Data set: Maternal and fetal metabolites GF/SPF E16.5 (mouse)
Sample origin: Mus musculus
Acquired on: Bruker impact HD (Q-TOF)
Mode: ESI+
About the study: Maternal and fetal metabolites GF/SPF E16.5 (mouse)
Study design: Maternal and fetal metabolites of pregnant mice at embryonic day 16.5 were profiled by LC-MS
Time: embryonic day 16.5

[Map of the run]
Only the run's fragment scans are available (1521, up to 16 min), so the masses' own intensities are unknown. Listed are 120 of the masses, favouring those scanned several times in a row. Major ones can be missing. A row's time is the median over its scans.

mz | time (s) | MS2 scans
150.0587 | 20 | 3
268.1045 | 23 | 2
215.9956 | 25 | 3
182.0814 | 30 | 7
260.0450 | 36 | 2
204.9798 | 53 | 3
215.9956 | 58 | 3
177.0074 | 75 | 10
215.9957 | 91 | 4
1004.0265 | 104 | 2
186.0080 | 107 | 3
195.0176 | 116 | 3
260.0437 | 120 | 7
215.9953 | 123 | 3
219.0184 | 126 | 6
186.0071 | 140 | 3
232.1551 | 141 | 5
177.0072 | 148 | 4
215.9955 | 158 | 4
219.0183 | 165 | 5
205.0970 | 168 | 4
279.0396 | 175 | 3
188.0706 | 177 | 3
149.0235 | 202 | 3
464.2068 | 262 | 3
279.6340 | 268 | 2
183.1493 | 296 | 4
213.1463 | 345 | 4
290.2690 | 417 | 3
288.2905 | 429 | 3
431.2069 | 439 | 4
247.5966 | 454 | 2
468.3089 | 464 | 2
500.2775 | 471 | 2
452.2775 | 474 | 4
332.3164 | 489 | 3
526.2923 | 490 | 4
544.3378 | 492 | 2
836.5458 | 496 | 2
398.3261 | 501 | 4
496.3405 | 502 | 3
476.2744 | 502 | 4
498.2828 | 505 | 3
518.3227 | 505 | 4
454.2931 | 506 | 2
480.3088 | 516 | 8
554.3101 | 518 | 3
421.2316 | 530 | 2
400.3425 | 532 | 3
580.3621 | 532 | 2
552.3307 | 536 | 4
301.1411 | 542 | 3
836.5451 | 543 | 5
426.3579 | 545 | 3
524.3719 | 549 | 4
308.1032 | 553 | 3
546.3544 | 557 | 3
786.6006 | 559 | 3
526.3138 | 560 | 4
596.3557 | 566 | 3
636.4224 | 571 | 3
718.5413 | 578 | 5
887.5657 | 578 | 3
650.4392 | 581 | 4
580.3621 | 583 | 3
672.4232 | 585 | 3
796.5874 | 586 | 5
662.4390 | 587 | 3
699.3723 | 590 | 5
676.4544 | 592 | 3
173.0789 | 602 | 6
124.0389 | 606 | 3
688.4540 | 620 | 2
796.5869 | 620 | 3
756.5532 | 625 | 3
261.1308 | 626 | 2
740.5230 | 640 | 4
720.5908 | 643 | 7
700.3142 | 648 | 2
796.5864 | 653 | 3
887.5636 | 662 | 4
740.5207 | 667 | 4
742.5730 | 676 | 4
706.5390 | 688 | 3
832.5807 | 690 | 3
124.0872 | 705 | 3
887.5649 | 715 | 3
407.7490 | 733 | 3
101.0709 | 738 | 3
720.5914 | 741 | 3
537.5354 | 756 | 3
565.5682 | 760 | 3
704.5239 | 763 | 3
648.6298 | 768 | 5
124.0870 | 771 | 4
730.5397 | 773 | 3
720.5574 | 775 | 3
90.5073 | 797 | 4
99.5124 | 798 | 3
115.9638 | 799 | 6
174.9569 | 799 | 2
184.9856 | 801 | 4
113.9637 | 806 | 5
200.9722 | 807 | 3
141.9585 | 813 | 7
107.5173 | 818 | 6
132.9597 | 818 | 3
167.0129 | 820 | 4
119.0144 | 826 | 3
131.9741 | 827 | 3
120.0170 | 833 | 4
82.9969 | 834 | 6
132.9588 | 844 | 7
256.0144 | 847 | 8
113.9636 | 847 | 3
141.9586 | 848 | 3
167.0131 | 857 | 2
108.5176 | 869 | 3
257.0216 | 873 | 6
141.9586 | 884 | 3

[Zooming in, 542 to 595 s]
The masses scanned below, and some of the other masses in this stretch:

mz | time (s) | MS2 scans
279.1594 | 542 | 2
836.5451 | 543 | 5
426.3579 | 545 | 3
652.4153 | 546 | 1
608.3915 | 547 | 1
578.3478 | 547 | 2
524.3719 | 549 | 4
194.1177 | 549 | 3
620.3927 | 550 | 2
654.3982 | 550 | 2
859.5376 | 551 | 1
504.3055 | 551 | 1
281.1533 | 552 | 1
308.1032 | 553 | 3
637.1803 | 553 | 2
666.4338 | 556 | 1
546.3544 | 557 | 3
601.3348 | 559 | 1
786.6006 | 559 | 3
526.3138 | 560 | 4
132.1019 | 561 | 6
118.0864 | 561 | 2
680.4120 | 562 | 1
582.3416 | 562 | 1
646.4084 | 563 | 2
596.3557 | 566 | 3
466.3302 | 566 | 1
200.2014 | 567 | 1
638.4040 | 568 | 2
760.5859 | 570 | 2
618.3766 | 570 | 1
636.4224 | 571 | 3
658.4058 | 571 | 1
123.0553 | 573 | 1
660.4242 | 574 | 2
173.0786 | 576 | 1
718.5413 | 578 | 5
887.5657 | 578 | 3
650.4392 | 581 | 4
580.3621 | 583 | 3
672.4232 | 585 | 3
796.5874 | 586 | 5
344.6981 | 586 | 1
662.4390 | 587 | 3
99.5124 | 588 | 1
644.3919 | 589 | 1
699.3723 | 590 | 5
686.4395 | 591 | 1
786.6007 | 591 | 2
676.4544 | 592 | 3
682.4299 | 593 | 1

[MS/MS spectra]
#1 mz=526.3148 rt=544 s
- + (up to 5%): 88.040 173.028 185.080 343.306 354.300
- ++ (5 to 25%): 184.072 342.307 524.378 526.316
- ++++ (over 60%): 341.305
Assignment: Ion formula C24H49NO9P+; adduct and structure open.

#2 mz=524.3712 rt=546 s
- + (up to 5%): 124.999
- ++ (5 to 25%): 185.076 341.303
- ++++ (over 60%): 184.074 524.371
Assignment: Ion formula C26H55NO7P+; adduct and structure open. This scan alone may not settle the call. Confidence 0.96.

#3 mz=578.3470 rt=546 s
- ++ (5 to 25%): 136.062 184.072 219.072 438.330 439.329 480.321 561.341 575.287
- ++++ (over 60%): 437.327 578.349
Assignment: Best ion formula, uncertain: C28H53NO9P+. Confidence 0.58.

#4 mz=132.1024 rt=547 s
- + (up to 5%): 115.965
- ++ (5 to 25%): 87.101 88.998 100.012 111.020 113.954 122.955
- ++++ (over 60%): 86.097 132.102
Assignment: Ion C6H14NO2+, likely [M+H]+ of C6H13NO2; structure open. This scan alone may not settle the call. Confidence 0.78.
Ranked candidates for C6H13NO2 [M+H]+:
  Leucine, CC(C)CC(N)C(=O)O (0.45)
  Isoleucine, CCC(C)C(N)C(=O)O (0.06)
  something else (0.49)

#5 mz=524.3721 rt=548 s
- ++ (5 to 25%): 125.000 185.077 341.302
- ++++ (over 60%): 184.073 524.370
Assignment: Ion formula C26H55NO7P+; adduct and structure open. Confidence 1.00. Class: Glycerophospholipids.

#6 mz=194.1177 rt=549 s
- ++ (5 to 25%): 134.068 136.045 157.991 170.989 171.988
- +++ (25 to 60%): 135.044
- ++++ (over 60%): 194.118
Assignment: Ion formula C11H16NO2+; adduct and structure open.

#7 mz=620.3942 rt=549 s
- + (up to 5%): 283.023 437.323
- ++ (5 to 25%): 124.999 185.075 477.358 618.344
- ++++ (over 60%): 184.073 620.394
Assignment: Best ion formula, uncertain: C31H59NO9P+.

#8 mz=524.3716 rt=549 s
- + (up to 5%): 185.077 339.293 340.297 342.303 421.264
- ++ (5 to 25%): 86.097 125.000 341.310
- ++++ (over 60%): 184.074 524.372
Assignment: Ion formula C26H55NO7P+; adduct and structure open. Confidence 1.00. Class: Glycerophospholipids.

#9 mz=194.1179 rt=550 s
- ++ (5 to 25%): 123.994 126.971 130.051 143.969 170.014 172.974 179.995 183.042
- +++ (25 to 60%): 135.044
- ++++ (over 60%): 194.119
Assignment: Ion formula C11H16NO2+; adduct and structure open. This scan alone may not settle the call.

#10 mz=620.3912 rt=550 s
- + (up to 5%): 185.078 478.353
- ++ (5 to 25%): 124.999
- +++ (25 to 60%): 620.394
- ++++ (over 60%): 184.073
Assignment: Best ion formula, uncertain: C31H59NO9P+.

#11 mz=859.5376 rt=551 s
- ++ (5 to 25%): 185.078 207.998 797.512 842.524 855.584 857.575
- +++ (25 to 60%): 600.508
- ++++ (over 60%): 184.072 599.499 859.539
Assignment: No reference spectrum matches. No formula scored well.

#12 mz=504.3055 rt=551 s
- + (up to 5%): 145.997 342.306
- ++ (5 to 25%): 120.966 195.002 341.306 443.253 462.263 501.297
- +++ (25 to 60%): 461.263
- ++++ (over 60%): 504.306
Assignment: Ion formula C23H48NNaO7P+; adduct and structure open.

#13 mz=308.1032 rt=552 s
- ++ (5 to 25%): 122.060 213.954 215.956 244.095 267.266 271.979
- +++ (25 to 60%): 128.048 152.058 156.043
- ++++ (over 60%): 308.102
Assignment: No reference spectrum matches. No formula scored well.

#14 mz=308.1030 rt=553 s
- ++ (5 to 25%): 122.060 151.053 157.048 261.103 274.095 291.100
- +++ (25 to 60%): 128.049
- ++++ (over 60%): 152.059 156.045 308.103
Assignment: Peaks explained: 156.045 C10H6NO+, 122.060 C7H8NO+. Tentatively Toluidine red, Cc1ccc(N=Nc2c(O)ccc3ccccc23)c([N+](=O)[O-])c1 (C17H13N3O3, [M+H]+). Confidence 0.70. Class: Naphthalenes.
Ranked candidates for C17H13N3O3 [M+H]+:
  Toluidine red, Cc1ccc(N=Nc2c(O)ccc3ccccc23)c([N+](=O)[O-])c1 (0.70)
  1-[(2-methyl-4-nitrophenyl)diazenyl]naphthalen-2-ol, Cc1cc([N+](=O)[O-])ccc1N=Nc1c(O)ccc2ccccc12 (0.04)
  1-[(3-methyl-4-nitrophenyl)diazenyl]naphthalen-2-ol, Cc1cc(N=Nc2c(O)ccc3ccccc23)ccc1[N+](=O)[O-] (0.04)
  1-[(4-methyl-3-nitrophenyl)diazenyl]naphthalen-2-ol, Cc1ccc(N=Nc2c(O)ccc3ccccc23)cc1[N+](=O)[O-] (0.03)
  something else (0.19)

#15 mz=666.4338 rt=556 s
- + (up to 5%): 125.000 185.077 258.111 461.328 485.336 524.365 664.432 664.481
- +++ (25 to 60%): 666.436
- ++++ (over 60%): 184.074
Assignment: Ion C33H65NO10P+, likely [M+H]+ of C33H64NO10P; structure open. Confidence 0.87. Class: Glycerophospholipids.

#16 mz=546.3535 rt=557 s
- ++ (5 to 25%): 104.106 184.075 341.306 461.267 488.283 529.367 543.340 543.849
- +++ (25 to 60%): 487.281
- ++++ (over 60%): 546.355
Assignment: A weak lead: LPC 18:0, C26H54NO7P, [M+Na]+. This scan alone may not settle the call. Confidence 0.64.

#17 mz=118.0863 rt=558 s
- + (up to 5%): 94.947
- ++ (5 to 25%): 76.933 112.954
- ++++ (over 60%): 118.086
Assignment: Best ion formula, uncertain: C5H12NO2+. This scan alone may not settle the call.

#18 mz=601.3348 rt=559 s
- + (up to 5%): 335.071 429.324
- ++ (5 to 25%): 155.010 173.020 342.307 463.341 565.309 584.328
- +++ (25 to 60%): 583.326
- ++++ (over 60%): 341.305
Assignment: Best ion formula, uncertain: C27H54O12P+. This ion alone may not settle the call.

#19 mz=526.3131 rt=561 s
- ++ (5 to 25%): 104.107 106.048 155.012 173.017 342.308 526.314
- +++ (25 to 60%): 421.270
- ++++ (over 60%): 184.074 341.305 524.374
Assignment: Likely the lipid LPS 18:0 (C24H48NO9P, [M+H]+). Confidence 0.89.

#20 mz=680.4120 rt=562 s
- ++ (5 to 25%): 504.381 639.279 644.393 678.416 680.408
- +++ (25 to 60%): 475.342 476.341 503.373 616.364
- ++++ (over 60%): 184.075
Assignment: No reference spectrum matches. No formula scored well. Mass differences fit 2 H2O to 644.393, C6H8O6 to 504.381.

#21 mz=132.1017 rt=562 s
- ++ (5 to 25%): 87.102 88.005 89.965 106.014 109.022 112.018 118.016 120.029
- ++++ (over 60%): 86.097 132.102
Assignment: [M+H]+ of C6H13NO2; a weak lead is Leucine, CC(C)CC(N)C(=O)O or something close to it. This scan alone may not settle the call. Confidence 0.67.

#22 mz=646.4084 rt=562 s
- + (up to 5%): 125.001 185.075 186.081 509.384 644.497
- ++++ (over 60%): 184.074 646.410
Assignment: Best ion formula, uncertain: C33H61NO9P+.

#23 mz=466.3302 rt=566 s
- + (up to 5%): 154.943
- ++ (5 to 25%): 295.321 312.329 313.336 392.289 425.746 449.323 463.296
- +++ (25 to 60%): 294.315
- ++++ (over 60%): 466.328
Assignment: Best ion formula, uncertain: C23H49NO6P+.

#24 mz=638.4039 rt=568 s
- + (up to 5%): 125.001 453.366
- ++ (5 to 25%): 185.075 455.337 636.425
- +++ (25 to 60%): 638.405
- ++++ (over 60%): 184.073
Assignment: Assigned ions: 455.337 C26H47O6+, 184.073 C5H15NO4P+. A weak lead: PC 23:1;O2, C31H60NO10P, [M+H]+. Confidence 0.84.

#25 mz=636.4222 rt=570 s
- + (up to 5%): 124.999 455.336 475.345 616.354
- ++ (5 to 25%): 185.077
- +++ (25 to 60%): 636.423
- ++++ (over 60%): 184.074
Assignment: Ion C32H63NO9P+, likely [M+H]+ of C32H62NO9P; structure open. Confidence 0.84. Class: Glycerophospholipids.

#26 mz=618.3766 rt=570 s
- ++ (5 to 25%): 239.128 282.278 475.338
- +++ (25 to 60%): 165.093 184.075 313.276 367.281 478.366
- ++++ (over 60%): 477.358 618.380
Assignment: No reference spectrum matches. No formula scored well. Mass differences fit C2H8NO4P to 477.358.

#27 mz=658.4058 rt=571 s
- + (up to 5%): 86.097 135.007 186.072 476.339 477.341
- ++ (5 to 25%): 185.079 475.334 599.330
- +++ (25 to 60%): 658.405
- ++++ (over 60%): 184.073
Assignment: Comes out with scan 25, and the two masses fit one molecule, C32H62NO9P, as [M+H]+ there and [M+Na]+ here. The ion is then C32H62NNaO9P+.

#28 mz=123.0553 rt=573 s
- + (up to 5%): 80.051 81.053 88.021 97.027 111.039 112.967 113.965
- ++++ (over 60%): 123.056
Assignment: Best ion formula, uncertain: C6H7N2O+.

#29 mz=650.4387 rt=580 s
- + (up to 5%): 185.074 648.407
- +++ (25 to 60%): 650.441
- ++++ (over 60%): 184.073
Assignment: A weak lead: PC 25:1;O, C33H64NO9P, [M+H]+. This scan alone may not settle the call. Confidence 0.69.

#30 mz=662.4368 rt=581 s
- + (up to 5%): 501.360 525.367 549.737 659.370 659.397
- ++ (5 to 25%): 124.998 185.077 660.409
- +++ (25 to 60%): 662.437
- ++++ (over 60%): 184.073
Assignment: Best ion formula, uncertain: C34H65NO9P+. This scan alone may not settle the call. Confidence 0.64.

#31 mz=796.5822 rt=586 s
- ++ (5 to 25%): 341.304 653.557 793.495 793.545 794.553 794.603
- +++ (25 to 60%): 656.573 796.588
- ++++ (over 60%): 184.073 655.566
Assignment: Best ion formula, uncertain: C43H84NNaO8P+. Confidence 0.74. Class: Glycerophospholipids.

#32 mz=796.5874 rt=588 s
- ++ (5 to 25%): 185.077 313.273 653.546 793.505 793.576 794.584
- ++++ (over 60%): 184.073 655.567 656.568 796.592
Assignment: Best ion formula, uncertain: C45H83NO8P+. Confidence 0.74. Class: Glycerophospholipids.

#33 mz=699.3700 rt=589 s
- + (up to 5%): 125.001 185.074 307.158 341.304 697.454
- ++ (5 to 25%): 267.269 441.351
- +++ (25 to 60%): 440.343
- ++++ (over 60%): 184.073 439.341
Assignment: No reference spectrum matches. Formula candidates: C41H49F2N4O4+ 0.44.

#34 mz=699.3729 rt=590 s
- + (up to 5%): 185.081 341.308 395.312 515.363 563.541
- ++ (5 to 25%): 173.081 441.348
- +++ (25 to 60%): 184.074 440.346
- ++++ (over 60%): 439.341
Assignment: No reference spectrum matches. Formula candidates: C38H50F3N4O5+ 0.59. If right, neutral C38H49F3N4O5, [M+H]+.

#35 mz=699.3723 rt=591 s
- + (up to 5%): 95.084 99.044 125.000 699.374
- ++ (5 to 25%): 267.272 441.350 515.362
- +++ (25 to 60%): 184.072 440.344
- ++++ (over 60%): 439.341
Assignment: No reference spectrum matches. Formula candidates: C38H50F3N4O5+ 0.51; C41H49F2N4O4+ 0.49. If right, neutral C38H49F3N4O5, [M+H]+.

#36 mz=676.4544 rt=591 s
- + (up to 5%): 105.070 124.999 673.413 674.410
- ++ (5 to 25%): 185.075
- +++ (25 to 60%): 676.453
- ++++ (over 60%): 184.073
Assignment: Ion C35H67NO9P+, likely [M+H]+ of C35H66NO9P; structure open. Confidence 0.80. Class: Glycerophospholipids.

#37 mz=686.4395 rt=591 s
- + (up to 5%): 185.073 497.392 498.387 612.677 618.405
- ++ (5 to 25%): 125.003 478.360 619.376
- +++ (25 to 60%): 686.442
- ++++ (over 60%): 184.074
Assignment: Ion C36H65NO9P+, likely [M+H]+ of C36H64NO9P; structure open. Confidence 0.77.

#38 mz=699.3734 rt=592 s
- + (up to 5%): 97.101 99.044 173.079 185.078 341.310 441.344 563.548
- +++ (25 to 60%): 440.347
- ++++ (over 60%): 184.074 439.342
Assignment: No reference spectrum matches. Formula candidates: C38H50F3N4O5+ 0.47.

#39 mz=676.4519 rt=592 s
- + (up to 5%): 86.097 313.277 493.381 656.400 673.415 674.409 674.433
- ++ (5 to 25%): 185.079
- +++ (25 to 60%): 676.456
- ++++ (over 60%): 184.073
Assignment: Ion C35H67NO9P+, likely [M+H]+ of C35H66NO9P; structure open. Confidence 0.79. Class: Glycerophospholipids.

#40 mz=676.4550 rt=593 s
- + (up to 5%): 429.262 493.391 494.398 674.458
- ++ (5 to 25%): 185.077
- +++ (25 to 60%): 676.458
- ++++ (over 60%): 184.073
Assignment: Best ion formula, uncertain: C35H67NO9P+. Confidence 0.83. Class: Glycerophospholipids.

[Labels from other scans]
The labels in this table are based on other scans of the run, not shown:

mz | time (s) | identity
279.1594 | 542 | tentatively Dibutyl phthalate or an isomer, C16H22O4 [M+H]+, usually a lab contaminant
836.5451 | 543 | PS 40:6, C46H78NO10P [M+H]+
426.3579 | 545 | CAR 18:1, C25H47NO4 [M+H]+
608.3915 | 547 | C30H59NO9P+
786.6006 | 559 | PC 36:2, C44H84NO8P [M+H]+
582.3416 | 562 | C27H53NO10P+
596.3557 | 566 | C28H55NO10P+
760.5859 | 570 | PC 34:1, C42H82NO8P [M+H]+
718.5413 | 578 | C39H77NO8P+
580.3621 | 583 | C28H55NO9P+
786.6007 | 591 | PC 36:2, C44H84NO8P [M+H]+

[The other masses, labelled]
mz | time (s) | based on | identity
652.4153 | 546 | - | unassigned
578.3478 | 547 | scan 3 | tentatively C28H53NO9P+
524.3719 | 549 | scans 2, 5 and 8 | probably C26H55NO7P+
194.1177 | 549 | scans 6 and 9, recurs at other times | probably C11H16NO2+ (perhaps background, or a peak's tail)
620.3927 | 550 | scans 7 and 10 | tentatively C31H59NO9P+
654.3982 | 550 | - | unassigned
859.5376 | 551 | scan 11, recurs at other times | unassigned (perhaps background, or a peak's tail)
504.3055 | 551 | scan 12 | probably C23H48NNaO7P+
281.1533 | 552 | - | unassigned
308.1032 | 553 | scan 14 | tentatively Toluidine red, C17H13N3O3 [M+H]+
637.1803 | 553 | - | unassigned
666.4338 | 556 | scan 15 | probably C33H64NO10P [M+H]+
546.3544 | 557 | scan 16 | tentatively LPC 18:0, C26H54NO7P [M+Na]+
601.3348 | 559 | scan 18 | tentatively C27H54O12P+
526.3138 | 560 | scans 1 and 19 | likely LPS 18:0, C24H48NO9P [M+H]+
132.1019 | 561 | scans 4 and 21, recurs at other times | tentatively Leucine or an isomer, C6H13NO2 [M+H]+ (perhaps background, or a peak's tail)
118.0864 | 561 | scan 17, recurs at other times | tentatively C5H12NO2+ (perhaps background, or a peak's tail)
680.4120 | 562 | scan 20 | unassigned
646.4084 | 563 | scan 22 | tentatively C33H61NO9P+
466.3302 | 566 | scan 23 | tentatively C23H49NO6P+
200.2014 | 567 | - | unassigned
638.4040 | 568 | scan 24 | tentatively PC 23:1;O2, C31H60NO10P [M+H]+
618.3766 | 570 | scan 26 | unassigned
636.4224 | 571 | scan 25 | probably C32H62NO9P [M+H]+
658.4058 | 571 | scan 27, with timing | probably [M+Na]+ of the molecule that gives 636.4224 (C32H62NO9P)
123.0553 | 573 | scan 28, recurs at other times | tentatively C6H7N2O+ (perhaps background, or a peak's tail)
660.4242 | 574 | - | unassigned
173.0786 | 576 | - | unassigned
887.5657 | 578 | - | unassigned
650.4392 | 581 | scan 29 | tentatively PC 25:1;O, C33H64NO9P [M+H]+
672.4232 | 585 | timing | probably [M+Na]+ of the molecule that gives 650.4392 (tentatively PC 25:1;O)
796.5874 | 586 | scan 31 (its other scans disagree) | tentatively C43H84NNaO8P+
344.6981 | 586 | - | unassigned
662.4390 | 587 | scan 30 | tentatively C34H65NO9P+
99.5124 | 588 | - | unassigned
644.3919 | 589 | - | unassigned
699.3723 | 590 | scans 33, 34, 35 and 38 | unassigned
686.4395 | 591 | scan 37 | probably C36H64NO9P [M+H]+
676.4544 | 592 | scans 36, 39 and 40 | probably C35H66NO9P [M+H]+
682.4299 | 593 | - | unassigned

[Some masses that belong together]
- At 571 s, 2 masses probably come from one molecule, C32H62NO9P: 636.4224 [M+H]+ and 658.4058 [M+Na]+.
- At 581 s, 2 masses probably come from one molecule, tentatively PC 25:1;O (C33H64NO9P): 650.4392 [M+H]+ and 672.4232 [M+Na]+.